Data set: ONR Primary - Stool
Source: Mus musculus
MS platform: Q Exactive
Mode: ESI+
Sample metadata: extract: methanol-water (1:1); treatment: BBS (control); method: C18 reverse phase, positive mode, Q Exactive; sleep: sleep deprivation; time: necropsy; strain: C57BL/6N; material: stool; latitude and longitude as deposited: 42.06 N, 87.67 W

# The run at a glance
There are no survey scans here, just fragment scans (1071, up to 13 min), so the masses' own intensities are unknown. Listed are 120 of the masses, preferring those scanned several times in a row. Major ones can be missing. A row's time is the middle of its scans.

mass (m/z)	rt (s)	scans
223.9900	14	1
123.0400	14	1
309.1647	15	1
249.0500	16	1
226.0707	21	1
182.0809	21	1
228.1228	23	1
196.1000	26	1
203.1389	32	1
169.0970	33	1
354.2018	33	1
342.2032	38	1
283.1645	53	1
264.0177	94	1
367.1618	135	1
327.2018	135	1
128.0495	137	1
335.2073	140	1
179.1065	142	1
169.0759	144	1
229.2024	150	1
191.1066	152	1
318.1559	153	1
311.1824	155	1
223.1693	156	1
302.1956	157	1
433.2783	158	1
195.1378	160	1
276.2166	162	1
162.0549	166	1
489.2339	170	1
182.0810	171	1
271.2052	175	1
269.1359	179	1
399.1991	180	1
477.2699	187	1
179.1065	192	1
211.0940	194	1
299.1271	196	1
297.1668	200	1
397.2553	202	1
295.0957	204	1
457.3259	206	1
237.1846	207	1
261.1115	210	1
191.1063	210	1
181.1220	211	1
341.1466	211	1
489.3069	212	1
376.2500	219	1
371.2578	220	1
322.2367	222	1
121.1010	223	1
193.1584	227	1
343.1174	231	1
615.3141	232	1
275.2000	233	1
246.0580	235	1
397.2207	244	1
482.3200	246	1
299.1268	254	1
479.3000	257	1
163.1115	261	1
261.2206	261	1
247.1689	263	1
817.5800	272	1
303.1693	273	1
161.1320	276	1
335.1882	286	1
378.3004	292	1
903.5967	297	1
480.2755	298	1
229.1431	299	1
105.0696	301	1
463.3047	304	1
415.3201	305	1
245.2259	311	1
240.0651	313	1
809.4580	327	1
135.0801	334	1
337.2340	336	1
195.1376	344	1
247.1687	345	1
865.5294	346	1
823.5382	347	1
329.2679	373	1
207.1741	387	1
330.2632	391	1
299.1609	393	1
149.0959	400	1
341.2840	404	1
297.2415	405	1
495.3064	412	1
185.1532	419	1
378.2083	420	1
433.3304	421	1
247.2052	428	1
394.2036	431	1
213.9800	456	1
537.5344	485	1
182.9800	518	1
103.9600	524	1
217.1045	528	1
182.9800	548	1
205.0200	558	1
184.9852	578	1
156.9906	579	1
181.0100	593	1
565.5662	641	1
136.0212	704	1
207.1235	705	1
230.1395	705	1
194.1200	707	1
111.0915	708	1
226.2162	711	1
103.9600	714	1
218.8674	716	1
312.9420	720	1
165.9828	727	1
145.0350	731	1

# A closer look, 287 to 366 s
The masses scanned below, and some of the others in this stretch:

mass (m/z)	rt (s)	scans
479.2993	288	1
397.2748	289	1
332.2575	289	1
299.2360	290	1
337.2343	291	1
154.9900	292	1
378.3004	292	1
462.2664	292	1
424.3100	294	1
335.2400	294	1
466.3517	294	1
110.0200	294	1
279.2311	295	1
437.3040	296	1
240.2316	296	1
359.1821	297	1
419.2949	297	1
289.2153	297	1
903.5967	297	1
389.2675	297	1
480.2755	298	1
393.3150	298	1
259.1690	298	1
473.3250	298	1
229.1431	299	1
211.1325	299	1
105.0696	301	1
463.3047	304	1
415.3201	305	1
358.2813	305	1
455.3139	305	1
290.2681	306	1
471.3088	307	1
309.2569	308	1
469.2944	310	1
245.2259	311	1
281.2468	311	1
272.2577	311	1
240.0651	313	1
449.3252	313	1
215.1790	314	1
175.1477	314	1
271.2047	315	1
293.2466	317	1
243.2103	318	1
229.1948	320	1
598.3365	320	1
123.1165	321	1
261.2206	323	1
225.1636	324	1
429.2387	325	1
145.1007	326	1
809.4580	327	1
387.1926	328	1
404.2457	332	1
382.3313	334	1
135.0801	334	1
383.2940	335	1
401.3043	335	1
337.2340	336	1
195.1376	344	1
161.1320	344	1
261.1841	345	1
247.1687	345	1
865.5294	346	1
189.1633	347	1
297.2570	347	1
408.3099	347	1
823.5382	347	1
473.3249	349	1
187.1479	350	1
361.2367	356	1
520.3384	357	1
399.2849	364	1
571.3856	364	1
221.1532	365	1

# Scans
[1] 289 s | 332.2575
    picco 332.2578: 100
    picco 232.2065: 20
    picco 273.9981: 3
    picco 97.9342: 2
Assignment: C21H34NO2+; most likely C21H33NO2 as [M+H]+. No structure assigned. (p = 0.72)

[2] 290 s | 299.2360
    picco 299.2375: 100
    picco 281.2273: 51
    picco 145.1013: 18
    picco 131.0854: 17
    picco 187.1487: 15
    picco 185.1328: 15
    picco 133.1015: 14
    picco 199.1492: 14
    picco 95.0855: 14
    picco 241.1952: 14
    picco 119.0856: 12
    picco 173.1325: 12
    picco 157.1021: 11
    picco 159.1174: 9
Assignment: Peaks explained: 281.2273 C21H29+, 145.1013 C11H13+. The ion is C21H31O+. (p = 1.00). Likely class: Steroids and steroid derivatives.
Structure candidates, most likely first:
- 5beta-pregnan-3,20-dione, CC(=O)C1CCC2C3CCC4CC(=O)CCC4(C)C3CCC12C as [M+H-H2O]+, p=0.44
- CC(=O)C1CCC2C3C=CC4=CCCCC4(C)C3CCC12C as [M+H]+, p=0.11
- something else, p=0.45

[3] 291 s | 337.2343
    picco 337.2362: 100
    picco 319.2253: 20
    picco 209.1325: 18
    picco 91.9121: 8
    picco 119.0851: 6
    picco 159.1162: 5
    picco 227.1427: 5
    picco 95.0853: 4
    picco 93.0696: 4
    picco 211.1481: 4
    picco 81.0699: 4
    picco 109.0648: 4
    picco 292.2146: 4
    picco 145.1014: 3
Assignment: C18H34NaO4+; most likely C18H34O4 as [M+Na]+. No structure assigned. (p = 0.80)

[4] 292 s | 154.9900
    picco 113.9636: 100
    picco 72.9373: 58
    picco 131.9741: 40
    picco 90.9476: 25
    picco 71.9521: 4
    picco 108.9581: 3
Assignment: Likely inorganic or metal-containing ion. (p = 0.80)

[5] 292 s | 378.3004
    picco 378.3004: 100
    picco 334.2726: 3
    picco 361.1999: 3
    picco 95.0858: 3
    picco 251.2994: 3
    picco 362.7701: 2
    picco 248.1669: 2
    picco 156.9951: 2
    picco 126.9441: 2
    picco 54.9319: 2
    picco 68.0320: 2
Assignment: Best ion formula, uncertain: C23H40NO3+.

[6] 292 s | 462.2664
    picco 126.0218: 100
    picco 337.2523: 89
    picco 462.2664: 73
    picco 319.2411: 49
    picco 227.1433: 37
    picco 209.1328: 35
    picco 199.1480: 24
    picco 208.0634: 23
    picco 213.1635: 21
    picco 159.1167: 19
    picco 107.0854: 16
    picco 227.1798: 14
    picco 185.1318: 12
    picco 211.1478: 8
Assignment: Assigned product ions: 337.2523 C24H33O+, 319.2411 C24H31+, 227.1433 C16H19O+, 209.1328 C16H17+, 199.1480 C15H19+, 126.0218 C2H8NO3S+. Best ion formula, uncertain: C26H40NO4S+. (p = 0.64)

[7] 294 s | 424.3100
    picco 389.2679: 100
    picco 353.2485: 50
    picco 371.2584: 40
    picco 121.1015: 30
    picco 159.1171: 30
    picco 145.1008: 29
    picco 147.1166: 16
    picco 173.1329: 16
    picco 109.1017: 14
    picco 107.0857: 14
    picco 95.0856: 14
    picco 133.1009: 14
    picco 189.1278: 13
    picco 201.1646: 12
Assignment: Small ions: 173.1329 C13H17+, 159.1171 C12H15+, 147.1166 C11H15+, 145.1008 C11H13+, 121.1015 C9H13+.

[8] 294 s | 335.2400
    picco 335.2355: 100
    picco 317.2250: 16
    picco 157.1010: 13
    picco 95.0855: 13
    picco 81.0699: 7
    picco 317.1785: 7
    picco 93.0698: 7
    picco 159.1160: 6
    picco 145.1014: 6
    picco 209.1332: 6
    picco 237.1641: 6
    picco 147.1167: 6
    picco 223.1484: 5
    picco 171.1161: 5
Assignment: Small ions: 159.1160 C12H15+, 145.1014 C11H13+, 95.0855 C7H11+, 93.0698 C7H9+, 81.0699 C6H9+.

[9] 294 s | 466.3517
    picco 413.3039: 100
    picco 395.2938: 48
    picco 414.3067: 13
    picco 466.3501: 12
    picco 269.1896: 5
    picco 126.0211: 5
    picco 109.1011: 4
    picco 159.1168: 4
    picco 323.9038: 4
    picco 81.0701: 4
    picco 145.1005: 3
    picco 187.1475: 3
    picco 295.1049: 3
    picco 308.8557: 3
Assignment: C27H48NO5+; most likely C27H44O5 as [M+NH4]+. No structure assigned. (p = 0.93). Likely class: Steroids and steroid derivatives.
Structure candidates for C27H44O5 [M+NH4]+, most likely first:
- 7beta,12alpha-Dihydroxy-3-oxo-5beta-cholestan-26-oic acid, CC(CCCC(C)C1CCC2C3C(O)CC4CC(=O)CCC4(C)C3CC(O)C12C)C(=O)O, p=0.14
- something else, p=0.86

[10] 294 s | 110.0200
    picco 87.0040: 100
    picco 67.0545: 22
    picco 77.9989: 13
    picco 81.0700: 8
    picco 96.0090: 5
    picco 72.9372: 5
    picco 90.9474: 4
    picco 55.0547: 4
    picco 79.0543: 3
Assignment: No confident match or formula.

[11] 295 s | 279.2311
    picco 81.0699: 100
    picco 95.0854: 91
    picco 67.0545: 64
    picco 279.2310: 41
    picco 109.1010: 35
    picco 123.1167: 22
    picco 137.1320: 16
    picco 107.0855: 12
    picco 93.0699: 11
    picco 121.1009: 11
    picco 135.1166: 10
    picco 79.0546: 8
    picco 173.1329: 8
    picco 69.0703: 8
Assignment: Assigned product ions: 137.1320 C10H17+, 123.1167 C9H15+, 109.1010 C8H13+, 95.0854 C7H11+, 81.0699 C6H9+, 67.0545 C5H7+. The ion is C18H31O2+. (p = 1.00) Likely class: Fatty Acyls.

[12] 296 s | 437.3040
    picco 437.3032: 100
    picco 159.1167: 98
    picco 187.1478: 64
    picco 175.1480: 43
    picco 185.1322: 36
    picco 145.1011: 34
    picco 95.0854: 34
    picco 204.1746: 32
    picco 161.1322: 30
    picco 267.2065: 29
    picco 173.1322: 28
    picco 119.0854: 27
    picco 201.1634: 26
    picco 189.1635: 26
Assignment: The ion is C29H41O3+. (p = 1.00)

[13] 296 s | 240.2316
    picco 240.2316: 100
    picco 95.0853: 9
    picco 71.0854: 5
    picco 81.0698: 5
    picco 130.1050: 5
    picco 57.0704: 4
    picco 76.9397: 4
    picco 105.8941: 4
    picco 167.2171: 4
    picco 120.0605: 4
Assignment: The ion is C15H30NO+. (p = 0.96)

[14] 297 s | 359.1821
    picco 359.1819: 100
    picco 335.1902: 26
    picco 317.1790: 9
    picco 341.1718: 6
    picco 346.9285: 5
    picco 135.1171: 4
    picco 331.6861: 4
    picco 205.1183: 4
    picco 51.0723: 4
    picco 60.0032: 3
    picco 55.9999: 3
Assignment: Neutral losses: H2O to 341.1718. Best ion formula, uncertain: C19H28NaO5+. A better scan would help confirm this.

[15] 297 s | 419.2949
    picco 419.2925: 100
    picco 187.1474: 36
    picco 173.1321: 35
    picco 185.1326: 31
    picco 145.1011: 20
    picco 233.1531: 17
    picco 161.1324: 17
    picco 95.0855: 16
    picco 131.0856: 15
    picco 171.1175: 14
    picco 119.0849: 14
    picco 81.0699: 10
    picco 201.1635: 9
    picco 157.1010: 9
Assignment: Small ions: 173.1321 C13H17+, 161.1324 C12H17+, 145.1011 C11H13+, 131.0856 C10H11+, 95.0855 C7H11+.

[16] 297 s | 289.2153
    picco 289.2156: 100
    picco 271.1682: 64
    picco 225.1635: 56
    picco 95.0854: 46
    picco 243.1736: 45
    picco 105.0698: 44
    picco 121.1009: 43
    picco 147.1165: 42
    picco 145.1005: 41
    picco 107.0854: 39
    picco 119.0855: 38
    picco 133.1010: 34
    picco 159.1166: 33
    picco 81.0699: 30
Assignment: Neutral losses: C2H6O to 243.1736. The ion is C19H29O2+. (p = 1.00)

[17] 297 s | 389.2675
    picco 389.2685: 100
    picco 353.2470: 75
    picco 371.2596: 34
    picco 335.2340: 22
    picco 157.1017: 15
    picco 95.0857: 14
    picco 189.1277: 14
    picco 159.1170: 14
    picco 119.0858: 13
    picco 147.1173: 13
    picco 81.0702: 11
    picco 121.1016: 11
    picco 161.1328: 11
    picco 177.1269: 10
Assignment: The ion is C24H37O4+. (p = 1.00) Likely class: Steroids and steroid derivatives.

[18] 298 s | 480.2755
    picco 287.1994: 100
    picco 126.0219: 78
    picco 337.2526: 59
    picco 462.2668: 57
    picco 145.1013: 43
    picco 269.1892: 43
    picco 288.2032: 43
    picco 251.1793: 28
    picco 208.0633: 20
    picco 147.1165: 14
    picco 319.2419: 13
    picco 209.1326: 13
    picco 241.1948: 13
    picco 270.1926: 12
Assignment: Neutral losses: H2O to 462.2668. Assigned product ions: 287.1994 C19H27O2+, 126.0219 C2H8NO3S+. [M+H-2H2O]+ of C26H45NO7S; probably Taurocholic acid, CC(CCC(=O)NCCS(=O)(=O)O)C1CCC2C3C(O)CC4CC(O)CCC4(C)C3CC(O)C12C or a near isomer. (p = 0.80).
Structure candidates for C26H45NO7S [M+H-2H2O]+, most likely first:
- Taurocholic acid, CC(CCC(=O)NCCS(=O)(=O)O)C1CCC2C3C(O)CC4CC(O)CCC4(C)C3CC(O)C12C, p=0.17
- something else, p=0.83

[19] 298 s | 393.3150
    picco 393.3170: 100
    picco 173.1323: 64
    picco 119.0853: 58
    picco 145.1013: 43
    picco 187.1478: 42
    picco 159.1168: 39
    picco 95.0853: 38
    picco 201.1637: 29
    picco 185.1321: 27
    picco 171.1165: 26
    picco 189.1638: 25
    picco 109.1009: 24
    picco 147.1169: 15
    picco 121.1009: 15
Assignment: Fragment formulas: 173.1323 C13H17+, 145.1013 C11H13+, 119.0853 C9H11+. The ion is C28H41O+. (p = 0.99)

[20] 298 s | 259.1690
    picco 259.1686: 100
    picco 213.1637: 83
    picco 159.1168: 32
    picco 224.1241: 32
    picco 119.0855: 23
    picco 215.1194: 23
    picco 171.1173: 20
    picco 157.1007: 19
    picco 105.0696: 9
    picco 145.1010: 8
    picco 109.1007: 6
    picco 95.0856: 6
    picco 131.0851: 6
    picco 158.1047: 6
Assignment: Neutral losses: CH2O2 to 213.1637. Best ion formula, uncertain: C17H23O2+. (p = 0.61).
Structure candidates, most likely first:
- C=C1CCC2C(OC(=O)C23CC3C)C2C(=C)CCC12 as [M+H]+, p=0.08
- C=C1C(O)CCC2(C)CC3OC(=O)C4(CC4C)C3CC12 as [M+H-H2O]+, p=0.06
- C=C1CCCC2(C)CC3OC(=O)C4(CC4C)C3CC12O as [M+H-H2O]+, p=0.04
- something else, p=0.82

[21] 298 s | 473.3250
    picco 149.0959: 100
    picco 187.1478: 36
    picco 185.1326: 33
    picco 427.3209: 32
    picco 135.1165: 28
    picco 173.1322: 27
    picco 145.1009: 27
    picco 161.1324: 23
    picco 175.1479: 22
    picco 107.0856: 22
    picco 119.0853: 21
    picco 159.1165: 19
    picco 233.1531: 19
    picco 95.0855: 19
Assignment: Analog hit: a known compound | C=C(C)C1CCC2(C(=O)O)CCC3(C)C(CCC4C5(C)CCC(=O)C(C)(C)C5C(O)CC43C)C12 | [M+H]+ | delta +1.9793 | +O -CH2. So [M+H]+ of C29H44O5. The link is tentative.

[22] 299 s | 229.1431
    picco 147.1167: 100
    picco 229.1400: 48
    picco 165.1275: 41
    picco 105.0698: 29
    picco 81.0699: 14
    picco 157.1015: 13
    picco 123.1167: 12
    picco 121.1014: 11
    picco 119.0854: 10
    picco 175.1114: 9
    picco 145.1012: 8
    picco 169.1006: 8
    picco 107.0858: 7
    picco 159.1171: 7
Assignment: Neutral losses: CH2O2 + H2O to 165.1275. Assigned product ions: 165.1275 C11H17O+, 147.1167 C11H15+, 105.0698 C8H9+. Probably FA 12:2;O2, C12H20O4, as [M+H]+. (p = 0.74)

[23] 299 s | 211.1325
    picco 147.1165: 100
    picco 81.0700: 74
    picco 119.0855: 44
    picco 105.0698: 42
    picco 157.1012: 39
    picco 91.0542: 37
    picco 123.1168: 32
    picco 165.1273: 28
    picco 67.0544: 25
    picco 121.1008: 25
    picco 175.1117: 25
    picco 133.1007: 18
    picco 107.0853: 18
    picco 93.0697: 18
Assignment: Elutes with scan 22, and the two masses fit one molecule, C12H20O4, as [M+H]+ there and [M+H-H2O]+ here. Neutral losses: 2 H2O to 175.1117, CH2O2 to 165.1273, 3 H2O to 157.1012, CH2O2 + H2O to 147.1165. Assigned ions: 147.1165 C11H15+, 119.0855 C9H11+, 81.0700 C6H9+. Tentatively the lipid FA 12:2;O2 (C12H20O4, [M+H-H2O]+). (p = 0.50)

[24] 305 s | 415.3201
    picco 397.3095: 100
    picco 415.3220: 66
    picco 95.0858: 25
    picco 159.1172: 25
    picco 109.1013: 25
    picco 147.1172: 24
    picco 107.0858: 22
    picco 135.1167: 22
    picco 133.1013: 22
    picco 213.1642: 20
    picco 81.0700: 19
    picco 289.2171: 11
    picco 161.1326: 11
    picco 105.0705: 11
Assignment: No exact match. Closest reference: 3-hydroxy-5-cholestenoic acid, CC(CCCC(C)C1CCC2C3CC=C4CC(O)CCC4(C)C3CCC12C)C(=O)O ([M+H]+ 417.3363), shifted by -2.0157 (-H2). Formula C27H42O3, [M+H]+. The formula is firmer than the structure.

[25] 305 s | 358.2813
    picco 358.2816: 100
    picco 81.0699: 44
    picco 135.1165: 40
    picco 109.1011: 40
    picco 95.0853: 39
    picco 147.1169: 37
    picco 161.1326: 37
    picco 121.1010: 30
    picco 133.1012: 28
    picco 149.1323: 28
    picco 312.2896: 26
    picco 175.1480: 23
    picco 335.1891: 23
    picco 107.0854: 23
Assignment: The ion is C24H37O2+. The selected precursor is its M+1 isotope peak. (p = 0.95)

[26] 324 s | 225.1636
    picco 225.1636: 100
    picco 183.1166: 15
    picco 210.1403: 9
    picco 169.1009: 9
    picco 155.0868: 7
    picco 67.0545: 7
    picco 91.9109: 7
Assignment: The ion is C17H21+. (p = 1.00)

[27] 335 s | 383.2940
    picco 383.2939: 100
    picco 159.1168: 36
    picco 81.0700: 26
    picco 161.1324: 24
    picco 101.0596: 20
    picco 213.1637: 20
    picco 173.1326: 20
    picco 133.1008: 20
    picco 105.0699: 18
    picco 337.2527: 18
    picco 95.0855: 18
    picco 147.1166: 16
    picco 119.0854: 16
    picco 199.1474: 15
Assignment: The ion is C26H39O2+. (p = 0.99) Likely class: Steroids and steroid derivatives.

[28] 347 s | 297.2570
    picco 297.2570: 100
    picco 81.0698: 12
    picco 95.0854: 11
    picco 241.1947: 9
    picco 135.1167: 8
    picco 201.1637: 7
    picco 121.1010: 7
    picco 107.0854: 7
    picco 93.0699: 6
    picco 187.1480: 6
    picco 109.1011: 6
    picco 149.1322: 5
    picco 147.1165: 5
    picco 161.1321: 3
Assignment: The ion is C22H33+. (p = 0.94)

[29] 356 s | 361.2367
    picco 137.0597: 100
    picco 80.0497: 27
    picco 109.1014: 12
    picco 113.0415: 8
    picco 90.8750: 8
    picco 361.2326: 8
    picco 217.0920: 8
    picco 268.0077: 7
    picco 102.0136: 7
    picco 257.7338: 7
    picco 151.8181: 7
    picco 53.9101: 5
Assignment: The ion is C22H33O4+. (p = 0.92)

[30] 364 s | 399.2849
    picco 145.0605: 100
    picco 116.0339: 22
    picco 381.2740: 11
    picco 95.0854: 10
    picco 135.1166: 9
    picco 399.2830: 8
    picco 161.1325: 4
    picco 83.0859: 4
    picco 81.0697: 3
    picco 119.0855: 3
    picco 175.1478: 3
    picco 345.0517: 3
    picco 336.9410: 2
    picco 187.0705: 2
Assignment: Assigned product ions: 381.2740 C21H37N2O4+, 145.0605 C5H9N2O3+, 116.0339 C4H6NO3+. The ion is C21H39N2O5+. (p = 0.92) Likely class: Carboxylic acids and derivatives.

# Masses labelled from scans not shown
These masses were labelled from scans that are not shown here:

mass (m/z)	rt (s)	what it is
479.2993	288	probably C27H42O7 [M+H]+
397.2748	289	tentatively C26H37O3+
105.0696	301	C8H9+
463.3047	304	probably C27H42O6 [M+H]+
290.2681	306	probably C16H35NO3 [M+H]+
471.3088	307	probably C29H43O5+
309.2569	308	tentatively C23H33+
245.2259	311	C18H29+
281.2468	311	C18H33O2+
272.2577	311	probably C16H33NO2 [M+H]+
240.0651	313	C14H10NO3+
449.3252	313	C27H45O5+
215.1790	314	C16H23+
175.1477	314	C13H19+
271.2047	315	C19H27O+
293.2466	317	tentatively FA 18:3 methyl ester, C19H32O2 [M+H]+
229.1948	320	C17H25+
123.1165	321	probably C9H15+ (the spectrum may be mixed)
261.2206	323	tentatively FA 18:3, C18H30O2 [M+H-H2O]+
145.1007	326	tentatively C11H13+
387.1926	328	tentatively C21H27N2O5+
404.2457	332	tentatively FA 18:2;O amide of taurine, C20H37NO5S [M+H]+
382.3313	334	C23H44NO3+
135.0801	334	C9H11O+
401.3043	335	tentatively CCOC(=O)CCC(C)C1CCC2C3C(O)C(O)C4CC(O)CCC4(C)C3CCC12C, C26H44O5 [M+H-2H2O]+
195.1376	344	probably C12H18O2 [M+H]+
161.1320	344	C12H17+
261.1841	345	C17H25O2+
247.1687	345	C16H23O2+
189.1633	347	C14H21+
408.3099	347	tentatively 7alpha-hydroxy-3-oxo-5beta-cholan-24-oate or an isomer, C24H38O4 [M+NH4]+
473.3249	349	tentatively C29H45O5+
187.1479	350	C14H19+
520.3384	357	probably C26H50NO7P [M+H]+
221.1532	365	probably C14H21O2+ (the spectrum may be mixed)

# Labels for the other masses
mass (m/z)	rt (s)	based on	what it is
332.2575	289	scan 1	probably C21H33NO2 [M+H]+
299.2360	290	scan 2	C21H31O+
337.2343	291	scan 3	probably C18H34O4 [M+Na]+
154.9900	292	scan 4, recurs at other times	probably an inorganic or metal-containing ion (perhaps background, or a peak's tail)
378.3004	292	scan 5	tentatively C23H40NO3+
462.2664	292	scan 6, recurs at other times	tentatively C26H40NO4S+ (perhaps background, or a peak's tail)
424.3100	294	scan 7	unlabelled
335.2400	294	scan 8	unlabelled
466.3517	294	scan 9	probably C27H44O5 [M+NH4]+
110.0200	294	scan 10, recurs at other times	unlabelled (perhaps background, or a peak's tail)
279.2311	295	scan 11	C18H31O2+
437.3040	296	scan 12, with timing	probably [M+H-2H2O]+ of the molecule that gives 473.3250 (C29H44O5)
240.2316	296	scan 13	C15H30NO+
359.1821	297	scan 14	tentatively C19H28NaO5+
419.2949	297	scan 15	unlabelled
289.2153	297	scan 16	C19H29O2+
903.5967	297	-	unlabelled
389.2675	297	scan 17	C24H37O4+
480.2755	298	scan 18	likely Taurocholic acid or an isomer, C26H45NO7S [M+H-2H2O]+
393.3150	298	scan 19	C28H41O+
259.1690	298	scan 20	tentatively C17H23O2+
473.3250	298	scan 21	probably C29H44O5 [M+H]+
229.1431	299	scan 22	likely FA 12:2;O2, C12H20O4 [M+H]+
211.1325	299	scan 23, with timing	probably [M+H-H2O]+ of the molecule that gives 229.1431 (likely FA 12:2;O2)
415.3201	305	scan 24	probably C27H42O3 [M+H]+
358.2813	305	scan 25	perhaps an isotope peak of C24H37O2+
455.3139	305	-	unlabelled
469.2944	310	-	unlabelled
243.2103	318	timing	probably [M+H-2H2O]+ of the molecule that gives 261.2206 (tentatively FA 18:3)
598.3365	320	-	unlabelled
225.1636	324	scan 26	C17H21+
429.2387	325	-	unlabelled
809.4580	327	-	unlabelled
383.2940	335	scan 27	C26H39O2+
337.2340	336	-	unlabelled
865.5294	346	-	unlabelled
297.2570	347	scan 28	C22H33+
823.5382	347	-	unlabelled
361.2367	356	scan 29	C22H33O4+
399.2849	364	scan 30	C21H39N2O5+
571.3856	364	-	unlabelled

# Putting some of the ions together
- At 298 s, 2 masses probably come from one molecule, C29H44O5: 473.3250 [M+H]+ and 437.3040 [M+H-2H2O]+.
- At 299 s, 2 masses probably come from one molecule, likely FA 12:2;O2 (C12H20O4): 229.1431 [M+H]+ and 211.1325 [M+H-H2O]+.
- At 323 s, 2 masses probably come from one molecule, tentatively FA 18:3 (C18H30O2): 261.2206 [M+H-H2O]+ and 243.2103 [M+H-2H2O]+.